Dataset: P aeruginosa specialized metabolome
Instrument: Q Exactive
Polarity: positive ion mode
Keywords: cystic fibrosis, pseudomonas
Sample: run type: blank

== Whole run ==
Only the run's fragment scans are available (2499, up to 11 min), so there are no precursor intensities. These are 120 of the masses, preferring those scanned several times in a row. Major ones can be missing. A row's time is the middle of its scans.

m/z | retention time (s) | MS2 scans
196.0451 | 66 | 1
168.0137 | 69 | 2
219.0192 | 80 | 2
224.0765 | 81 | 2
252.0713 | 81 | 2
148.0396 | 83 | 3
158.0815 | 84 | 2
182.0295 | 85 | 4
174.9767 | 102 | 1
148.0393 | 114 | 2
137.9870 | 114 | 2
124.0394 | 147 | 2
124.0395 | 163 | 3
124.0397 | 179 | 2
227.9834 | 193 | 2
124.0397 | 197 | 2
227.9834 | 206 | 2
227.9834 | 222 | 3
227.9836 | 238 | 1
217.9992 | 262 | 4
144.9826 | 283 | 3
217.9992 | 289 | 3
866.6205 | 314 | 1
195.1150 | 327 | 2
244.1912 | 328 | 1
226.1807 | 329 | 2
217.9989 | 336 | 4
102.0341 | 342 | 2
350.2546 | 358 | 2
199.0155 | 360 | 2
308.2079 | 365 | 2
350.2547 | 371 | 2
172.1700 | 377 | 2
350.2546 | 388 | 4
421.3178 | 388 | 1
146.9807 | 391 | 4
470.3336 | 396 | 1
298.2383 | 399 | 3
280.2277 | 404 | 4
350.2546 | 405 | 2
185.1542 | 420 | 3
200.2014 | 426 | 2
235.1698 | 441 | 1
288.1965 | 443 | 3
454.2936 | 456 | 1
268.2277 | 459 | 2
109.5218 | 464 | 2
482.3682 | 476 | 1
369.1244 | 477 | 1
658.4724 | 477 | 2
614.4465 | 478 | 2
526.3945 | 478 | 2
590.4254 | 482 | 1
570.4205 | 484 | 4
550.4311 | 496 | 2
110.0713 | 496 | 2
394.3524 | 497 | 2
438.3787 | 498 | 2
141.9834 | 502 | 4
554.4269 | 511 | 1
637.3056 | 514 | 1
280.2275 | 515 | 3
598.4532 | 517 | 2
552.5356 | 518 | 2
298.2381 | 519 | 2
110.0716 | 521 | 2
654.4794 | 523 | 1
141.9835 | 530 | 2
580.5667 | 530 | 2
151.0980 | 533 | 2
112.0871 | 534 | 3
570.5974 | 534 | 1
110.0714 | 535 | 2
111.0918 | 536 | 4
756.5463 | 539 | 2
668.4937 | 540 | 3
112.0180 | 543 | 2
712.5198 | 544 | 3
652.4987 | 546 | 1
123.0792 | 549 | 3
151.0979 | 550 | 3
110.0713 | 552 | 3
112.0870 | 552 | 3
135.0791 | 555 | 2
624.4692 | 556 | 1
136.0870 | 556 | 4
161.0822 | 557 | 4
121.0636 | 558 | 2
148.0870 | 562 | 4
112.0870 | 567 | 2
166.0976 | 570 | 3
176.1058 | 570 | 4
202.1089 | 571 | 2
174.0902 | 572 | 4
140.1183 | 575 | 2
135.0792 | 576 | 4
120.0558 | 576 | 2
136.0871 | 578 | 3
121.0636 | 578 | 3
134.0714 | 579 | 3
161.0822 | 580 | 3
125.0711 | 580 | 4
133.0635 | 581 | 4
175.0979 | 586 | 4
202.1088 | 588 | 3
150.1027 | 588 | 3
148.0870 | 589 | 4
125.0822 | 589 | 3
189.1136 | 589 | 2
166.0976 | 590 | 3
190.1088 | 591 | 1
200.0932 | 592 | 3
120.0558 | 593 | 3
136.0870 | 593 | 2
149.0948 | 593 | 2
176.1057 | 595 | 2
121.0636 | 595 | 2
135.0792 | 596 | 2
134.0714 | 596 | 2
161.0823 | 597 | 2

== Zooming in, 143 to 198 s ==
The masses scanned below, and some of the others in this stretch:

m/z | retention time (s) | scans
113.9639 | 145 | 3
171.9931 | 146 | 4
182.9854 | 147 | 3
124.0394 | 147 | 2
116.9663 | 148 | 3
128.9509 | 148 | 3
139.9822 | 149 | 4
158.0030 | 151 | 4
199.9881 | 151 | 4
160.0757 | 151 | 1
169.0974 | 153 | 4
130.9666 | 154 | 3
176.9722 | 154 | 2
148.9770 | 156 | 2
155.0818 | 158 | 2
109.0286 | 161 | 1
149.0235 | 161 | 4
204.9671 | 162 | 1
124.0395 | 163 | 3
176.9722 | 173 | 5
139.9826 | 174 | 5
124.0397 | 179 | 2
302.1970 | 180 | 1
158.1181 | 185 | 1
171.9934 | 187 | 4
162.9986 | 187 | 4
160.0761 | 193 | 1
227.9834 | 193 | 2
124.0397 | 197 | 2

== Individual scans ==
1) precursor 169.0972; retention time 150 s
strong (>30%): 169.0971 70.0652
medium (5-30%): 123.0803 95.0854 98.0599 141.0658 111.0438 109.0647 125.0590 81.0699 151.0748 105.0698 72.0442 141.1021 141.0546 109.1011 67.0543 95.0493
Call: [M+H]+ of C8H12N2O2; best candidate, uncertain: Cyclo(-Ala-Pro), CC1N=C(O)C2CCCN2C1=O. Confidence 0.56.
Ranked candidates for C8H12N2O2 [M+H]+:
  Cyclo(-Ala-Pro), CC1N=C(O)C2CCCN2C1=O: 0.56
  something else: 0.44
Peak assignments:
  169.0971 C8H13N2O2+ precursor
  141.1021 C7H13N2O+ loss of CO
  141.0658 C6H9N2O2+ loss of C2H4
  125.0590 C7H9O2+ loss of CH4N2
  111.0438 C6H7O2+ loss of C2H6N2
  109.0647 C7H9O+ loss of CH4N2O
  98.0599 C5H8NO+ loss of C3H5NO
  95.0854 C7H11+ loss of CH2N2O2
  95.0493 C6H7O+ loss of C2H6N2O
  81.0699 C6H9+ loss of C2H4N2O2
  72.0442 C3H6NO+ loss of C5H7NO
  70.0652 C4H8N+ loss of C4H5NO2
  67.0543 C5H7+

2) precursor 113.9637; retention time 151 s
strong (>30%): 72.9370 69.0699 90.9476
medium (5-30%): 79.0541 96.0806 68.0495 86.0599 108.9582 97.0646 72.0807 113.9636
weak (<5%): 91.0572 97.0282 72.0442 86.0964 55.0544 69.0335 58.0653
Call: Likely iron adduct ion: FeC2H4NO+. Confidence 0.97.

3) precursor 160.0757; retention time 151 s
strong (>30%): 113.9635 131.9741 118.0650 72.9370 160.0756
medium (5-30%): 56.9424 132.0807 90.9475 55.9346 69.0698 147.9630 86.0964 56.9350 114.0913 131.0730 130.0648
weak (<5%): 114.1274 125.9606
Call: [M+H]+ of C10H9NO, probably Indole-3-acetaldehyde, O=CCc1c[nH]c2ccccc12. Much of the strong signal is not assigned to this ion.

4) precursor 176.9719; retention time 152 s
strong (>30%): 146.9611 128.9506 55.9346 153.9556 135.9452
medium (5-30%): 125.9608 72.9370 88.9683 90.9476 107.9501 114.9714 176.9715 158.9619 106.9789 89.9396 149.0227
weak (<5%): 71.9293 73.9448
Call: Likely inorganic or metal-containing ion. Confidence 0.80.

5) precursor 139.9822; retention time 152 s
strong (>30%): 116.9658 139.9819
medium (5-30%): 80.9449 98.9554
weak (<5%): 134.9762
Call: Likely inorganic or metal-containing ion. Confidence 0.80.

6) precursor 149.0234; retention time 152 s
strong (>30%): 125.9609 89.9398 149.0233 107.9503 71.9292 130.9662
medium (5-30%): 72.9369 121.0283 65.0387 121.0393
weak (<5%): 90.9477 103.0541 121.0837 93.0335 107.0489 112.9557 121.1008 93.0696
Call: Likely inorganic or metal-containing ion. Confidence 0.80.

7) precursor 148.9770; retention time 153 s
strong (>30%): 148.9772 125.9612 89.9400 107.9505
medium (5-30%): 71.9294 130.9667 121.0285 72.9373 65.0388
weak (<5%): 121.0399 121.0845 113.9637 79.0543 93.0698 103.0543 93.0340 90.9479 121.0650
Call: Likely inorganic or metal-containing ion. Confidence 0.80.

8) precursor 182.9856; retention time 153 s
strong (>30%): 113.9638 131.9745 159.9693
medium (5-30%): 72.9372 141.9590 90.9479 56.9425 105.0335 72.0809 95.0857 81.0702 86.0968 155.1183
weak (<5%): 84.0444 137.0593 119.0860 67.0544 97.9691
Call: Likely inorganic or metal-containing ion. Confidence 0.80.

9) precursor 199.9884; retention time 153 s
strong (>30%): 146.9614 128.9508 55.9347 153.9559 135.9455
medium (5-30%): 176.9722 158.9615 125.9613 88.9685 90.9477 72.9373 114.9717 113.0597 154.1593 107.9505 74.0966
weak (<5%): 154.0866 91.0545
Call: Likely inorganic or metal-containing ion. Confidence 0.80.

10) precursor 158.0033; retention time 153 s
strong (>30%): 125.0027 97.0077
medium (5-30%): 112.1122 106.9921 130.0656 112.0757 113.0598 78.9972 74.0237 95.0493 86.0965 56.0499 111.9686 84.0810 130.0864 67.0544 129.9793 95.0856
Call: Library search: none. Formula: undetermined.

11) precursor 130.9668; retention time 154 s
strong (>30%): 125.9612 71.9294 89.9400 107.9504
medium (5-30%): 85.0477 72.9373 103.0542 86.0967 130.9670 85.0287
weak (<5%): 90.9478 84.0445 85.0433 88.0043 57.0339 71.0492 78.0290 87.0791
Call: Likely inorganic or metal-containing ion. Confidence 0.80.

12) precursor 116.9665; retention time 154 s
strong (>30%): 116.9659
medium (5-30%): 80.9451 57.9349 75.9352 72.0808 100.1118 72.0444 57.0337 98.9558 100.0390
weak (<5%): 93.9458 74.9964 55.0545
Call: Likely inorganic or metal-containing ion. A better scan would help confirm this. Confidence 0.76.

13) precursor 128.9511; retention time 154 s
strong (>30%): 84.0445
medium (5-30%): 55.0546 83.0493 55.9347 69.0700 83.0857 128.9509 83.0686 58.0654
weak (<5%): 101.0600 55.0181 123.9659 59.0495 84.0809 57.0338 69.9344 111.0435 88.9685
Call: Best ion formula, uncertain: C2H3Cl2O2+. A better scan would help confirm this. Much of the strong signal is not assigned to this ion.

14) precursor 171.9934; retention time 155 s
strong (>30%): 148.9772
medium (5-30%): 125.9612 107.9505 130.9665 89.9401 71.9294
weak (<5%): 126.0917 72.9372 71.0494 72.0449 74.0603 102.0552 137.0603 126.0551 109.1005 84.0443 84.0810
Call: Likely inorganic or metal-containing ion. Confidence 0.80.

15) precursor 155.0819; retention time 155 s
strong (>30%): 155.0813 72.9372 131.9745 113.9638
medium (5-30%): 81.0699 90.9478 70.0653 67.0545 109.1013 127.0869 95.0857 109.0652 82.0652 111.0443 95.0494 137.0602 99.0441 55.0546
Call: Ion C7H11N2O2+, likely [M+H]+ of C7H10N2O2; structure open. Much of the strong signal is not assigned to this ion.

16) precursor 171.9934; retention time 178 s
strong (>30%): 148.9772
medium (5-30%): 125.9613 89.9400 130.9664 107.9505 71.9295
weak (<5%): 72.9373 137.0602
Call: Likely inorganic or metal-containing ion. Confidence 0.80.

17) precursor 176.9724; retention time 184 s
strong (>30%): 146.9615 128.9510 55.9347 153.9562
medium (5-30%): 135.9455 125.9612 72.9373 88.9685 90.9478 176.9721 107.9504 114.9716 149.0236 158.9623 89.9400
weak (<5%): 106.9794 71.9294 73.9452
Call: Likely inorganic or metal-containing ion. Confidence 0.80.

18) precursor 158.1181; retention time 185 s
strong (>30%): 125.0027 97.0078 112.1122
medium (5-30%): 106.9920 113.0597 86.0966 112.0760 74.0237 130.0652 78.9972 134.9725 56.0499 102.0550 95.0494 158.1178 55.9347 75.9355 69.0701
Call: Best ion formula, uncertain: C8H16NO2+. The call may need more than this one scan. Much of the strong signal is not assigned to this ion.

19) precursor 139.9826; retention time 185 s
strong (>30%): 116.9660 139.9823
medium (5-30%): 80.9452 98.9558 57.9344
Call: Likely inorganic or metal-containing ion. Confidence 0.80.

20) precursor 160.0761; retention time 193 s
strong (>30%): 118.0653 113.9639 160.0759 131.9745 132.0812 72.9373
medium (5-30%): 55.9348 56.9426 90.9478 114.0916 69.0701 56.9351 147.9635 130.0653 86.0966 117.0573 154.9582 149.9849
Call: [M+H]+ of C10H9NO, probably Indole-3-acetaldehyde, O=CCc1c[nH]c2ccccc12. Much of the strong signal is not assigned to this ion.

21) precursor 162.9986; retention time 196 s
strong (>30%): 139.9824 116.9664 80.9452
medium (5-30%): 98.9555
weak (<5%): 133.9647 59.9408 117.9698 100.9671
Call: Likely inorganic or metal-containing ion. Confidence 0.80.

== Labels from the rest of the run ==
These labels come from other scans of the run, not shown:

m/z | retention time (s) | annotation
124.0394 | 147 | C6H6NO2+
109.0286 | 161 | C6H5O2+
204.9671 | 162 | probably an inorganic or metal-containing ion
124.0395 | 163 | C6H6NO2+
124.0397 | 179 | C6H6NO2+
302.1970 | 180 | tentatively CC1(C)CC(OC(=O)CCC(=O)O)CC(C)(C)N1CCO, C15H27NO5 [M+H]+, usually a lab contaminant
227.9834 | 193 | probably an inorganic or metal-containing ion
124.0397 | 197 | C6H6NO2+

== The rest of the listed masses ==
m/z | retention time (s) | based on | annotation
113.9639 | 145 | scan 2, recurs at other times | probably an iron adduct ion (perhaps background, or a peak's tail)
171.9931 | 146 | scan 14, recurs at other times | probably an inorganic or metal-containing ion (perhaps background, or a peak's tail)
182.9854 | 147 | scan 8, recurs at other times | probably an inorganic or metal-containing ion (perhaps background, or a peak's tail)
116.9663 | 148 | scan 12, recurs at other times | probably an inorganic or metal-containing ion (perhaps background, or a peak's tail)
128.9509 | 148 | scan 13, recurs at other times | tentatively C2H3Cl2O2+ (the spectrum may be mixed) (perhaps background, or a peak's tail)
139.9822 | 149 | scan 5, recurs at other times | probably an inorganic or metal-containing ion (perhaps background, or a peak's tail)
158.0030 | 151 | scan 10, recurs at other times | unknown (perhaps background, or a peak's tail)
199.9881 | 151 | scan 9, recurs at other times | probably an inorganic or metal-containing ion (perhaps background, or a peak's tail)
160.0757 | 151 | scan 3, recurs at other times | likely Indole-3-acetaldehyde, C10H9NO [M+H]+ (the spectrum may be mixed) (perhaps background, or a peak's tail)
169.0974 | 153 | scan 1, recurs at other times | tentatively Cyclo(-Ala-Pro), C8H12N2O2 [M+H]+ (perhaps background, or a peak's tail)
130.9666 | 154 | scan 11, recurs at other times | probably an inorganic or metal-containing ion (perhaps background, or a peak's tail)
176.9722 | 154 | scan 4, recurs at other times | probably an inorganic or metal-containing ion (perhaps background, or a peak's tail)
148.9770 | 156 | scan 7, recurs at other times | probably an inorganic or metal-containing ion (perhaps background, or a peak's tail)
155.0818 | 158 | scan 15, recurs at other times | probably C7H10N2O2 [M+H]+ (the spectrum may be mixed) (perhaps background, or a peak's tail)
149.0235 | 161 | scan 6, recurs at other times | probably an inorganic or metal-containing ion (perhaps background, or a peak's tail)
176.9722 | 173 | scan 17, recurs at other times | probably an inorganic or metal-containing ion (perhaps background, or a peak's tail)
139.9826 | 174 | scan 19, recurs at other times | probably an inorganic or metal-containing ion (perhaps background, or a peak's tail)
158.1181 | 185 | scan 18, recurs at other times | tentatively C8H16NO2+ (the spectrum may be mixed) (perhaps background, or a peak's tail)
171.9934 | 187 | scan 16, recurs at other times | probably an inorganic or metal-containing ion (perhaps background, or a peak's tail)
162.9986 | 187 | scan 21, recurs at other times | probably an inorganic or metal-containing ion (perhaps background, or a peak's tail)
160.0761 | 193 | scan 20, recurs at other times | likely Indole-3-acetaldehyde, C10H9NO [M+H]+ (the spectrum may be mixed) (perhaps background, or a peak's tail)